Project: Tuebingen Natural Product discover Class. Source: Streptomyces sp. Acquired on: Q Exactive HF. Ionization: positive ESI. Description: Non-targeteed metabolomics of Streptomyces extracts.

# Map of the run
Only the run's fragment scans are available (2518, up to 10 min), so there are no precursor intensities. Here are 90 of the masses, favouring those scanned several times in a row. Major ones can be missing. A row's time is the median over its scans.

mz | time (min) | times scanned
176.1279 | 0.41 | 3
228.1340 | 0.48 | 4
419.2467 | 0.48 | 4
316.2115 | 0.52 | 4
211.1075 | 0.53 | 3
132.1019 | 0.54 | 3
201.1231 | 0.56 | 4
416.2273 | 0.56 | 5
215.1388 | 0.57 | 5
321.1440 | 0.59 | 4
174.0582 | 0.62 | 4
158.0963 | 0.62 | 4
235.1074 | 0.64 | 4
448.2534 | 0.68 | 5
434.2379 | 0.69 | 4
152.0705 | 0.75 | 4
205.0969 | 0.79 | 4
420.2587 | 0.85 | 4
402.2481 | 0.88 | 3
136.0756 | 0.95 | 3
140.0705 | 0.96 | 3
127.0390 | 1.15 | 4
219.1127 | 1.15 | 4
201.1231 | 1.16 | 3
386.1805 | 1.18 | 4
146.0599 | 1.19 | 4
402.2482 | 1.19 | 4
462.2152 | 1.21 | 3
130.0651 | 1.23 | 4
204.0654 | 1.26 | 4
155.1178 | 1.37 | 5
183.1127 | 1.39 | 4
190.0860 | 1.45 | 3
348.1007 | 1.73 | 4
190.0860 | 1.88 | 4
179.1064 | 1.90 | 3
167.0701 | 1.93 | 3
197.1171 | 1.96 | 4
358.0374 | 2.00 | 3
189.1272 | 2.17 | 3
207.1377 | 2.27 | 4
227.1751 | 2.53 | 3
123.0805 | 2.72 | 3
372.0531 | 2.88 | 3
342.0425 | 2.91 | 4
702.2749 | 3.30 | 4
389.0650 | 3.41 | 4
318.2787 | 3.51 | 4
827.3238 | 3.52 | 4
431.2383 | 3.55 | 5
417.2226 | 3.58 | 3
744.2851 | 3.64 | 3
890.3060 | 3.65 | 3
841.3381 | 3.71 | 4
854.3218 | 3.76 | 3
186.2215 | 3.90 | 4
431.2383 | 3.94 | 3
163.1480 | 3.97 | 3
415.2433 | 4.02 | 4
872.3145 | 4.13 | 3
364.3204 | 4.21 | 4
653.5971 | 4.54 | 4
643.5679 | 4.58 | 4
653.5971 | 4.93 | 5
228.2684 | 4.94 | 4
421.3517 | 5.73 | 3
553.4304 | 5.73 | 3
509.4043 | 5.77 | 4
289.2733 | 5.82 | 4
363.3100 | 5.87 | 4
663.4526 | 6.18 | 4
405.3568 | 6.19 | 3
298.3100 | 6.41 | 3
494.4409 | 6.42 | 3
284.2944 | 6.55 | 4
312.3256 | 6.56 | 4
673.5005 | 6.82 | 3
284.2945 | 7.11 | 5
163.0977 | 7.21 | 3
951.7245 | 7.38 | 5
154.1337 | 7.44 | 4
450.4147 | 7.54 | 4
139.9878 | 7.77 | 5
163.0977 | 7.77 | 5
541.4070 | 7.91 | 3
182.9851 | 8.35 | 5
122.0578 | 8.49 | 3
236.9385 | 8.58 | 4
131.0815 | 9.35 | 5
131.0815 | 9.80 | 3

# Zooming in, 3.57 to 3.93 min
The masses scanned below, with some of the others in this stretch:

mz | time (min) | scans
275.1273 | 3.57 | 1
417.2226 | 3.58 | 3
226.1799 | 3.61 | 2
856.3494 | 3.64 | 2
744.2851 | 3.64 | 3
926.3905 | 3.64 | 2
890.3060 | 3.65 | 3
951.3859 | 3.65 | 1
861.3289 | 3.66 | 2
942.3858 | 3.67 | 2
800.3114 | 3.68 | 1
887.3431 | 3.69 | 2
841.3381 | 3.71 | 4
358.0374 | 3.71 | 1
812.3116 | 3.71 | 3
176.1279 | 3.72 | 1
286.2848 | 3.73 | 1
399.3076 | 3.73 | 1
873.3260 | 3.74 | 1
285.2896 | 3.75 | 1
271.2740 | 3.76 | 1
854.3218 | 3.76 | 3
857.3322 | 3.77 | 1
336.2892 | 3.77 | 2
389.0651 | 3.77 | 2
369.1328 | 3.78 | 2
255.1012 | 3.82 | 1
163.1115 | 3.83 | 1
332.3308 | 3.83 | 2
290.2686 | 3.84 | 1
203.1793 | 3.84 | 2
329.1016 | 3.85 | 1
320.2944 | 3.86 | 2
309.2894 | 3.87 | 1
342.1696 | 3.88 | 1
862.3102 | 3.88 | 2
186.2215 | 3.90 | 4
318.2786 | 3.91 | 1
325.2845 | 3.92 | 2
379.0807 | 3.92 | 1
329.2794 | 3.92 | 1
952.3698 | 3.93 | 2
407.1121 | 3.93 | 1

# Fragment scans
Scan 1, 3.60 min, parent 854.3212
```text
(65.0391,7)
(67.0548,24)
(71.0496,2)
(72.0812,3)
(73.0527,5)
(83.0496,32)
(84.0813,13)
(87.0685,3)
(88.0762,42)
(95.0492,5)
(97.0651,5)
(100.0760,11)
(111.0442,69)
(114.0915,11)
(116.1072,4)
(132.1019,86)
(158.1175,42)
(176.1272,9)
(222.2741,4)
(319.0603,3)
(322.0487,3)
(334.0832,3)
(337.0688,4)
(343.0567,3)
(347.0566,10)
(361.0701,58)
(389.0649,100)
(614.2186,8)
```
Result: [M+H]+ of C43H51NO17; a weak lead is 1-Hydroxysulfurmycin B, COC(=O)C1c2cc3c(c(O)c2C(OC2CC(N(C)C)C(OC4CC5OC6CC(=O)C(C)OC6OC5C(C)O4)C(C)O2)CC1(O)CC(C)=O)C(=O)c1c(O)ccc(O)c1C3=O or something close to it. Confidence 0.52.
Candidates for C43H51NO17 [M+H]+, with the chance of each: 1-Hydroxysulfurmycin B, COC(=O)C1c2cc3c(c(O)c2C(OC2CC(N(C)C)C(OC4CC5OC6CC(=O)C(C)OC6OC5C(C)O4)C(C)O2)CC1(O)CC(C)=O)C(=O)c1c(O)ccc(O)c1C3=O: 0.24; COC(=O)C1c2c(O)c3c(c(O)c2C(OC2CC(N(C)C)C(OC4CC5OC6CC(=O)C(C)OC6OC5C(C)O4)C(C)O2)CC1(O)CC(C)=O)C(=O)c1c(O)cccc1C3=O: 0.08; COC(=O)C1c2cc3c(c(O)c2C(OC2CC(N(C)C)C(OC4CC5OC6OC(C)C(=O)CC6OC5C(C)O4)C(C)O2)CC1(O)CC(C)=O)C(=O)c1c(O)ccc(O)c1C3=O: 0.05; none of these: 0.63
Peak formulas, by exact mass: m/z 65.0391 C5H5+; m/z 67.0548 C5H7+; m/z 83.0496 C5H7O+; m/z 84.0813 C5H10N+; m/z 88.0762 C4H10NO+; m/z 95.0492 C6H7O+; m/z 97.0651 C6H9O+; m/z 100.0760 C5H10NO+; m/z 111.0442 C6H7O2+; m/z 114.0915 C6H12NO+; m/z 116.1072 C6H14NO+; m/z 132.1019 C6H14NO2+; m/z 158.1175 C8H16NO2+; m/z 361.0701 C21H13O6+; m/z 389.0649 C22H13O7+

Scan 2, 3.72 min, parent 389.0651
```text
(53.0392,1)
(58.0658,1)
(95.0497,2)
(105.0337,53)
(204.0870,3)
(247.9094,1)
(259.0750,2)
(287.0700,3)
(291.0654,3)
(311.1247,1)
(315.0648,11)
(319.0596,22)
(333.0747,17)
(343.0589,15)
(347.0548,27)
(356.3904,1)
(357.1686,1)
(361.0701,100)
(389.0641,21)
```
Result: Tentative composition C22H13O7+. May be an in-source fragment. Confidence 0.81.
Peak formulas, by exact mass: m/z 105.0337 C7H5O+; m/z 315.0648 C20H11O4+ (C2H2O3 lost); m/z 319.0596 C19H11O5+ (C3H2O2 lost); m/z 347.0548 C20H11O6+ (C2H2O lost); m/z 361.0701 C21H13O6+ (CO lost); m/z 389.0641 C22H13O7+ (precursor)

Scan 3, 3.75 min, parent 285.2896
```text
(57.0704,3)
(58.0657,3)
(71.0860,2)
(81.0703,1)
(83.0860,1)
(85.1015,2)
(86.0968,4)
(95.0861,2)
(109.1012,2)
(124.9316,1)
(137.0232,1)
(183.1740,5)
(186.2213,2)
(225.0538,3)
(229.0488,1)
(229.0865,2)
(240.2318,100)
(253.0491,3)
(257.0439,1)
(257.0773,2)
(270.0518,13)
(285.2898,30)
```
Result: Likely N-[3-(Dimethylamino)propyl]dodecanamide, CCCCCCCCCCCC(=O)NCCCN(C)C or a close isomer (C17H36N2O, [M+H]+). Confidence 0.85.
Peak formulas, by exact mass: m/z 183.1740 C12H23O+ (C5H14N2 lost); m/z 240.2318 C15H30NO+ (C2H7N lost); m/z 285.2898 C17H37N2O+ (precursor)

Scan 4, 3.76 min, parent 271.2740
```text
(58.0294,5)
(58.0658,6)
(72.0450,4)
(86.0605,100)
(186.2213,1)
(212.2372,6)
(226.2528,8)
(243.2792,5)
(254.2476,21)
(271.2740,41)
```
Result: The ion is C16H35N2O+. Confidence 0.99.
Peak formulas, by exact mass: m/z 58.0294 C2H4NO+; m/z 58.0658 C3H8N+; m/z 72.0450 C3H6NO+ (C13H29N lost); m/z 86.0605 C4H8NO+ (C12H27N lost); m/z 212.2372 C14H30N+ (C2H5NO lost); m/z 226.2528 C15H32N+ (CH3NO lost); m/z 243.2792 C15H35N2+ (CO lost); m/z 254.2476 C16H32NO+ (NH3 lost); m/z 271.2740 C16H35N2O+ (precursor)

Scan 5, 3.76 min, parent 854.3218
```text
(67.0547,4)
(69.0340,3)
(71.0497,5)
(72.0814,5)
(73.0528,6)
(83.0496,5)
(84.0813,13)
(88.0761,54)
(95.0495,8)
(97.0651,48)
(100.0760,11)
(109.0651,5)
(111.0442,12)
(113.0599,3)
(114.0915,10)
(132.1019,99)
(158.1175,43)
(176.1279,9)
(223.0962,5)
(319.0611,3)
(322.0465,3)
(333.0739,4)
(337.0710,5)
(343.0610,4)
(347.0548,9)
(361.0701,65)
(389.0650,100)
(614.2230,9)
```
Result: [M+H]+ of C43H51NO17; a weak lead is 1-Hydroxysulfurmycin B, COC(=O)C1c2cc3c(c(O)c2C(OC2CC(N(C)C)C(OC4CC5OC6CC(=O)C(C)OC6OC5C(C)O4)C(C)O2)CC1(O)CC(C)=O)C(=O)c1c(O)ccc(O)c1C3=O or something close to it. Confidence 0.52.
Candidates for C43H51NO17 [M+H]+, with the chance of each: 1-Hydroxysulfurmycin B, COC(=O)C1c2cc3c(c(O)c2C(OC2CC(N(C)C)C(OC4CC5OC6CC(=O)C(C)OC6OC5C(C)O4)C(C)O2)CC1(O)CC(C)=O)C(=O)c1c(O)ccc(O)c1C3=O: 0.24; COC(=O)C1c2c(O)c3c(c(O)c2C(OC2CC(N(C)C)C(OC4CC5OC6CC(=O)C(C)OC6OC5C(C)O4)C(C)O2)CC1(O)CC(C)=O)C(=O)c1c(O)cccc1C3=O: 0.08; COC(=O)C1c2cc3c(c(O)c2C(OC2CC(N(C)C)C(OC4CC5OC6OC(C)C(=O)CC6OC5C(C)O4)C(C)O2)CC1(O)CC(C)=O)C(=O)c1c(O)ccc(O)c1C3=O: 0.05; none of these: 0.63
Peak formulas, by exact mass: m/z 71.0497 C4H7O+; m/z 72.0814 C4H10N+; m/z 83.0496 C5H7O+; m/z 84.0813 C5H10N+; m/z 88.0761 C4H10NO+; m/z 95.0495 C6H7O+; m/z 97.0651 C6H9O+; m/z 100.0760 C5H10NO+; m/z 109.0651 C7H9O+; m/z 111.0442 C6H7O2+; m/z 114.0915 C6H12NO+; m/z 132.1019 C6H14NO2+; m/z 158.1175 C8H16NO2+; m/z 176.1279 C8H18NO3+; m/z 223.0962 C12H15O4+; m/z 337.0710 C19H13O6+; m/z 347.0548 C20H11O6+; m/z 361.0701 C21H13O6+; m/z 389.0650 C22H13O7+; m/z 614.2230 C31H36NO12+

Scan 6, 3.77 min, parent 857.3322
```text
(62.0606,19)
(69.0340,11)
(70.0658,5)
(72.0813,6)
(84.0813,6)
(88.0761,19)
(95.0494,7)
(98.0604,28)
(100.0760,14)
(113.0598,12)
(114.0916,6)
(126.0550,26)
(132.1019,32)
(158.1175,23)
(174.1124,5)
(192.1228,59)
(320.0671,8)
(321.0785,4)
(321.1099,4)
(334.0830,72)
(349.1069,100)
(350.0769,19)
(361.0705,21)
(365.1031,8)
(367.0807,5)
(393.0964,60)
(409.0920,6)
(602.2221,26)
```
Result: C42H53N2O17+; most likely C42H52N2O17 as [M+H]+. No structure assigned. Confidence 0.74.
Peak formulas, by exact mass: m/z 62.0606 C2H8NO+; m/z 69.0340 C4H5O+; m/z 70.0658 C4H8N+; m/z 72.0813 C4H10N+; m/z 84.0813 C5H10N+; m/z 88.0761 C4H10NO+; m/z 95.0494 C6H7O+; m/z 98.0604 C5H8NO+; m/z 100.0760 C5H10NO+; m/z 113.0598 C6H9O2+; m/z 114.0916 C6H12NO+; m/z 126.0550 C6H8NO2+; m/z 132.1019 C6H14NO2+; m/z 158.1175 C8H16NO2+; m/z 174.1124 C8H16NO3+; m/z 192.1228 C8H18NO4+; m/z 321.0785 C7H17N2O12+; m/z 334.0830 C20H14O5+•; m/z 349.1069 C21H17O5+; m/z 361.0705 C21H13O6+; m/z 365.1031 C21H17O6+; m/z 367.0807 C20H15O7+; m/z 393.0964 C22H17O7+; m/z 409.0920 C22H17O8+; m/z 602.2221 C30H36NO12+

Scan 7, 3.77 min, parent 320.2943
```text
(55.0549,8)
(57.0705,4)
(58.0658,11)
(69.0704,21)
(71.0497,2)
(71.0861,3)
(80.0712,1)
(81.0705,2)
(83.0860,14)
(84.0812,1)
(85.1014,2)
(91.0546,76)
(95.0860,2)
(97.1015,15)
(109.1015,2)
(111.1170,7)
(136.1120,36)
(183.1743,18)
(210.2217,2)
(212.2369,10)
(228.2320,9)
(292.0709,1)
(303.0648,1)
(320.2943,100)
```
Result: The ion is C21H38NO+. Confidence 1.00.
Peak formulas, by exact mass: m/z 55.0549 C4H7+; m/z 57.0705 C4H9+; m/z 58.0658 C3H8N+; m/z 69.0704 C5H9+; m/z 83.0860 C6H11+; m/z 91.0546 C7H7+; m/z 97.1015 C7H13+; m/z 111.1170 C8H15+; m/z 136.1120 C9H14N+ (C12H24O lost); m/z 183.1743 C12H23O+ (C9H15N lost); m/z 212.2369 C14H30N+ (C7H8O lost); m/z 228.2320 C14H30NO+ (C7H8 lost); m/z 320.2943 C21H38NO+ (precursor)

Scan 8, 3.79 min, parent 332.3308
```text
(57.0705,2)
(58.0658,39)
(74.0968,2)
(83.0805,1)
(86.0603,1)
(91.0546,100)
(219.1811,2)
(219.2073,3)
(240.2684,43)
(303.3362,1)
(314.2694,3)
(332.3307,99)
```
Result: Benzyl-dimethyl-tetradecylammonium, CCCCCCCCCCCCCC[N+](C)(C)Cc1ccccc1 or a close isomer (C23H42N, [M]+). Confidence 0.96. Class: Benzene and substituted derivatives.
Peak formulas, by exact mass: m/z 58.0658 C3H8N+; m/z 91.0546 C7H7+; m/z 240.2684 C16H34N+ (C7H8 lost); m/z 332.3307 C23H42N+ (precursor)

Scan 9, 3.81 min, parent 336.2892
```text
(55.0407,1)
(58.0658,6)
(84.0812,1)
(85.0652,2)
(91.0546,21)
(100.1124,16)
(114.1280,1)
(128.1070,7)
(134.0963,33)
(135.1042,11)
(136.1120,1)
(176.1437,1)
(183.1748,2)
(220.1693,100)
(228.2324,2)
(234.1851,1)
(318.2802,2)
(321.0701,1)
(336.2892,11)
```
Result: The ion is C21H38NO2+. Confidence 0.98. Class: Benzene and substituted derivatives.
Peak formulas, by exact mass: m/z 58.0658 C3H8N+; m/z 91.0546 C7H7+; m/z 100.1124 C6H14N+; m/z 128.1070 C7H14NO+; m/z 134.0963 C9H12N+; m/z 135.1042 C9H13N+•; m/z 220.1693 C14H22NO+ (C7H16O lost); m/z 336.2892 C21H38NO2+ (precursor)

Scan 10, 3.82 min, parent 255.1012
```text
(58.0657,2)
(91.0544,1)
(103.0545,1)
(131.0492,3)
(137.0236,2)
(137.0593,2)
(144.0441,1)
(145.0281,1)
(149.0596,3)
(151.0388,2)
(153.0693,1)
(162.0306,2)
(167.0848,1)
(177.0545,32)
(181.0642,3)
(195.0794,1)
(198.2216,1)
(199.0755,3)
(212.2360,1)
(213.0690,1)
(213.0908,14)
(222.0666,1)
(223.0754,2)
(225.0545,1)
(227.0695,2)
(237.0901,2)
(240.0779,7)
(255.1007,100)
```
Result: C16H15O3+; most likely C16H14O3 as [M+H]+. No structure assigned. Confidence 0.82.
Peak formulas, by exact mass: m/z 103.0545 C8H7+ (C8H8O3 lost); m/z 131.0492 C9H7O+ (C7H8O2 lost); m/z 137.0236 C7H5O3+ (C9H10 lost); m/z 137.0593 C8H9O2+ (C8H6O lost); m/z 149.0596 C9H9O2+ (C7H6O lost); m/z 151.0388 C8H7O3+ (C8H8 lost); m/z 177.0545 C10H9O3+ (C6H6 lost); m/z 181.0642 C13H9O+ (C3H6O2 lost); m/z 199.0755 C13H11O2+ (C3H4O lost); m/z 213.0908 C14H13O2+ (C2H2O lost); m/z 223.0754 C15H11O2+ (CH4O lost); m/z 240.0779 C15H12O3+•; m/z 255.1007 C16H15O3+ (precursor)

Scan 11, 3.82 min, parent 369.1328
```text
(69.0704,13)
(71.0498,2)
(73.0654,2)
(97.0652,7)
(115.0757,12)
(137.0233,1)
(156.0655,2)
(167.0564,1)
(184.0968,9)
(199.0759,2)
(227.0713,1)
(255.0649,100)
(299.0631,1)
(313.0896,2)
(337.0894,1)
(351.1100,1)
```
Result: C21H21O6+; most likely C21H20O6 as [M+H]+. No structure assigned. Confidence 0.98.
Candidates for C21H20O6 [M+H]+, with the chance of each: 6-[3-(4-hydroxyphenyl)-4-oxochromen-7-yl]oxyhexanoic acid, O=C(O)CCCCCOc1ccc2c(=O)c(-c3ccc(O)cc3)coc2c1: 0.38; none of these: 0.62
Peak formulas, by exact mass: m/z 69.0704 C5H9+; m/z 97.0652 C6H9O+; m/z 115.0757 C6H11O2+; m/z 255.0649 C15H11O4+ (C6H10O2 lost)

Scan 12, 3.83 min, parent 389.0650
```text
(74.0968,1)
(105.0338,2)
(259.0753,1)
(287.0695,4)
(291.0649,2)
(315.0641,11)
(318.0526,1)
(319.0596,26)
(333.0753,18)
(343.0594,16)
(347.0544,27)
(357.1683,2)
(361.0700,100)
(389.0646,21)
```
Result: Tentative composition C22H13O7+. May be an in-source fragment. Confidence 0.81.
Peak formulas, by exact mass: m/z 319.0596 C19H11O5+ (C3H2O2 lost); m/z 333.0753 C20H13O5+ (C2O2 lost); m/z 347.0544 C20H11O6+ (C2H2O lost); m/z 361.0700 C21H13O6+ (CO lost); m/z 389.0646 C22H13O7+ (precursor)

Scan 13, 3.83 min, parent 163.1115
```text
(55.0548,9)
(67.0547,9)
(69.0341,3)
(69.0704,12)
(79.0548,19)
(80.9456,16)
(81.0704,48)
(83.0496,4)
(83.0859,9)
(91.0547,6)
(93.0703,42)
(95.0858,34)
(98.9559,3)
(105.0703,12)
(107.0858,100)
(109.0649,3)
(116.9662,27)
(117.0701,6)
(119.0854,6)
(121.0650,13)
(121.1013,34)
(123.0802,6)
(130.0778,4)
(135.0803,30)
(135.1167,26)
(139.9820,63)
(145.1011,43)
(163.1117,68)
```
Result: The ion is C11H15O+. Confidence 1.00.
Peak formulas, by exact mass: m/z 55.0548 C4H7+ (C7H8O lost); m/z 67.0547 C5H7+ (C6H8O lost); m/z 69.0704 C5H9+ (C6H6O lost); m/z 79.0548 C6H7+ (C5H8O lost); m/z 81.0704 C6H9+ (C5H6O lost); m/z 83.0859 C6H11+ (C5H4O lost); m/z 91.0547 C7H7+ (C4H8O lost); m/z 93.0703 C7H9+ (C4H6O lost); m/z 95.0858 C7H11+ (C4H4O lost); m/z 105.0703 C8H9+ (C3H6O lost); m/z 107.0858 C8H11+ (C3H4O lost); m/z 117.0701 C9H9+ (C2H6O lost); m/z 119.0854 C9H11+ (C2H4O lost); m/z 121.0650 C8H9O+ (C3H6 lost); m/z 121.1013 C9H13+ (C2H2O lost); m/z 123.0802 C8H11O+ (C3H4 lost); m/z 135.0803 C9H11O+ (C2H4 lost); m/z 135.1167 C10H15+ (CO lost); m/z 145.1011 C11H13+ (H2O lost); m/z 163.1117 C11H15O+ (precursor)

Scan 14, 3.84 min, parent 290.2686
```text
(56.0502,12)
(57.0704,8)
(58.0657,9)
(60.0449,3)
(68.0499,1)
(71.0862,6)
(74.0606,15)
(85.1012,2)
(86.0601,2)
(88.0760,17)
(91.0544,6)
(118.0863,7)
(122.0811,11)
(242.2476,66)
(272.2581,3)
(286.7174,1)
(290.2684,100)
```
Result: C16H36NO3+; most likely C16H35NO3 as [M+H]+. No structure assigned. Confidence 0.90.
Candidates for C16H35NO3 [M+H]+, with the chance of each: N,N-bis(2-hydroxyethyl)dodecan-1-amine oxide, CCCCCCCCCCCC[N+]([O-])(CCO)CCO: 0.49; none of these: 0.51
Peak formulas, by exact mass: m/z 56.0502 C3H6N+; m/z 57.0704 C4H9+; m/z 58.0657 C3H8N+; m/z 71.0862 C5H11+; m/z 74.0606 C3H8NO+; m/z 88.0760 C4H10NO+; m/z 91.0544 C7H7+; m/z 118.0863 C5H12NO2+ (C11H24O lost); m/z 122.0811 C4H12NO3+ (C12H24 lost); m/z 242.2476 C15H32NO+ (CH4O2 lost); m/z 290.2684 C16H36NO3+ (precursor)

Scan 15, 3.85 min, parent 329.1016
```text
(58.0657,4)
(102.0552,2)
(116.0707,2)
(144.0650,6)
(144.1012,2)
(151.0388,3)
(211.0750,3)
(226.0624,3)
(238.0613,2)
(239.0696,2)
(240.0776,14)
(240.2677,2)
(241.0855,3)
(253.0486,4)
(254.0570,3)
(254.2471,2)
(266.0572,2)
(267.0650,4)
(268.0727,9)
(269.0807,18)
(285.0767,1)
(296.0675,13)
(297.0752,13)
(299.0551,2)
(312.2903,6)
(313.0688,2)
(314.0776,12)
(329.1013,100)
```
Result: C18H17O6+; most likely C18H16O6 as [M+H]+. No structure assigned. Confidence 0.99.
Peak formulas, by exact mass: m/z 151.0388 C8H7O3+ (C10H10O3 lost); m/z 211.0750 C14H11O2+ (C4H6O4 lost); m/z 226.0624 C14H10O3+•; m/z 239.0696 C15H11O3+ (C3H6O3 lost); m/z 240.0776 C15H12O3+•; m/z 241.0855 C15H13O3+ (C3H4O3 lost); m/z 254.0570 C15H10O4+•; m/z 267.0650 C16H11O4+ (C2H6O2 lost); m/z 268.0727 C16H12O4+•; m/z 269.0807 C16H13O4+ (C2H4O2 lost); m/z 285.0767 C16H13O5+ (C2H4O lost); m/z 296.0675 C17H12O5+•; m/z 297.0752 C17H13O5+ (CH4O lost); m/z 299.0551 C16H11O6+ (C2H6 lost); m/z 329.1013 C18H17O6+ (precursor)

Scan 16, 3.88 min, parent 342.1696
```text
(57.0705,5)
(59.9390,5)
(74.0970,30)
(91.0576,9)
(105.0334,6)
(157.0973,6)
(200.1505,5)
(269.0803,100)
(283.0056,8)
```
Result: The ion is C20H24NO4+. Confidence 0.99.
Peak formulas, by exact mass: m/z 57.0705 C4H9+; m/z 74.0970 C4H12N+; m/z 105.0334 C7H5O+; m/z 269.0803 C16H13O4+ (C4H11N lost)

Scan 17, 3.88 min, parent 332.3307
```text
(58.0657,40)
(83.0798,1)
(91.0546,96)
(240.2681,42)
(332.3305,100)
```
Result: Benzyl-dimethyl-tetradecylammonium, CCCCCCCCCCCCCC[N+](C)(C)Cc1ccccc1 or a close isomer (C23H42N, [M]+). Confidence 0.97.
Peak formulas, by exact mass: m/z 58.0657 C3H8N+; m/z 91.0546 C7H7+; m/z 240.2681 C16H34N+ (C7H8 lost); m/z 332.3305 C23H42N+ (precursor)

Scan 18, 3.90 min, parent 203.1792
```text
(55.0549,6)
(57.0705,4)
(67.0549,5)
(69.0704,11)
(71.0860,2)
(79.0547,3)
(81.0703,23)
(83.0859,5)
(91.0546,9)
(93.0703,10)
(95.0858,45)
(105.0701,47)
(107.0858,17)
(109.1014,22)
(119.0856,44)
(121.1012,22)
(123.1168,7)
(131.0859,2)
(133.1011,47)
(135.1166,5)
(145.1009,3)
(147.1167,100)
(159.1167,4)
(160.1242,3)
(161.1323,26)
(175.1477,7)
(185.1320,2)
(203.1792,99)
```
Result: The ion is C15H23+. Confidence 1.00.
Peak formulas, by exact mass: m/z 55.0549 C4H7+ (C11H16 lost); m/z 57.0705 C4H9+ (C11H14 lost); m/z 67.0549 C5H7+ (C10H16 lost); m/z 69.0704 C5H9+ (C10H14 lost); m/z 81.0703 C6H9+ (C9H14 lost); m/z 83.0859 C6H11+ (C9H12 lost); m/z 91.0546 C7H7+ (C8H16 lost); m/z 93.0703 C7H9+ (C8H14 lost); m/z 95.0858 C7H11+ (C8H12 lost); m/z 105.0701 C8H9+ (C7H14 lost); m/z 107.0858 C8H11+ (C7H12 lost); m/z 109.1014 C8H13+ (C7H10 lost); m/z 119.0856 C9H11+ (C6H12 lost); m/z 121.1012 C9H13+ (C6H10 lost); m/z 123.1168 C9H15+ (C6H8 lost); m/z 133.1011 C10H13+ (C5H10 lost); m/z 135.1166 C10H15+ (C5H8 lost); m/z 147.1167 C11H15+ (C4H8 lost); m/z 159.1167 C12H15+ (C3H8 lost); m/z 161.1323 C12H17+ (C3H6 lost); m/z 175.1477 C13H19+ (C2H4 lost); m/z 203.1792 C15H23+ (precursor)

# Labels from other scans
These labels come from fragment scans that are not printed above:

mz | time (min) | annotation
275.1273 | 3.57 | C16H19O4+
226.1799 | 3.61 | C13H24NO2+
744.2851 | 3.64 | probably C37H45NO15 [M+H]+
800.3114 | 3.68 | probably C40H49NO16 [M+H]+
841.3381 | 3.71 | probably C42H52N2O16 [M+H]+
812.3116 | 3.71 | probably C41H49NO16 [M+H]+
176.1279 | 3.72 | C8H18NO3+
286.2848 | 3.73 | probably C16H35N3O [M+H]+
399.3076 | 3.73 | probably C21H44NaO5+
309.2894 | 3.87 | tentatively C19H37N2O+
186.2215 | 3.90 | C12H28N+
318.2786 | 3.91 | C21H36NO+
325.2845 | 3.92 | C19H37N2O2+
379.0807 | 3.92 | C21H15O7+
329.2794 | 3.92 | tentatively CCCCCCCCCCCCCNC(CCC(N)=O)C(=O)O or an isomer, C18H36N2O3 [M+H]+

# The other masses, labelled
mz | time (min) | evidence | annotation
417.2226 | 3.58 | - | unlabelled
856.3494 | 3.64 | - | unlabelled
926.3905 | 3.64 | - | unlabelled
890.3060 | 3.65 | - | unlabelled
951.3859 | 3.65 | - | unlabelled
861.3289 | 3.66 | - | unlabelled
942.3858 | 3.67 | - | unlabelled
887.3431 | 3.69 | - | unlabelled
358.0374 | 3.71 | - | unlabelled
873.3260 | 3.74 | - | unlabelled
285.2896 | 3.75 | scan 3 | likely N-[3-(Dimethylamino)propyl]dodecanamide or an isomer, C17H36N2O [M+H]+, usually a lab contaminant
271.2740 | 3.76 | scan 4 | C16H35N2O+
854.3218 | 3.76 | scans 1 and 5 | tentatively 1-Hydroxysulfurmycin B or an isomer, C43H51NO17 [M+H]+
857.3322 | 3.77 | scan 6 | probably C42H52N2O17 [M+H]+
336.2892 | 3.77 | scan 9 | C21H38NO2+
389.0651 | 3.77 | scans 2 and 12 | tentatively C22H13O7+
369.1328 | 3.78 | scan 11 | probably C21H20O6 [M+H]+
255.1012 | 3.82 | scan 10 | probably C16H14O3 [M+H]+
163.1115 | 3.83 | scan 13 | C11H15O+
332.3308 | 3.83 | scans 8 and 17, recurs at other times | Benzyl-dimethyl-tetradecylammonium or an isomer, C23H42N [M]+, usually a lab contaminant (perhaps background, or a peak's tail)
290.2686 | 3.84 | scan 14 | probably C16H35NO3 [M+H]+
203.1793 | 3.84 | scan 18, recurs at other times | C15H23+ (perhaps background, or a peak's tail)
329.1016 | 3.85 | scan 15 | probably C18H16O6 [M+H]+
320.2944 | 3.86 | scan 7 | C21H38NO+
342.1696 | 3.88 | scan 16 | C20H24NO4+
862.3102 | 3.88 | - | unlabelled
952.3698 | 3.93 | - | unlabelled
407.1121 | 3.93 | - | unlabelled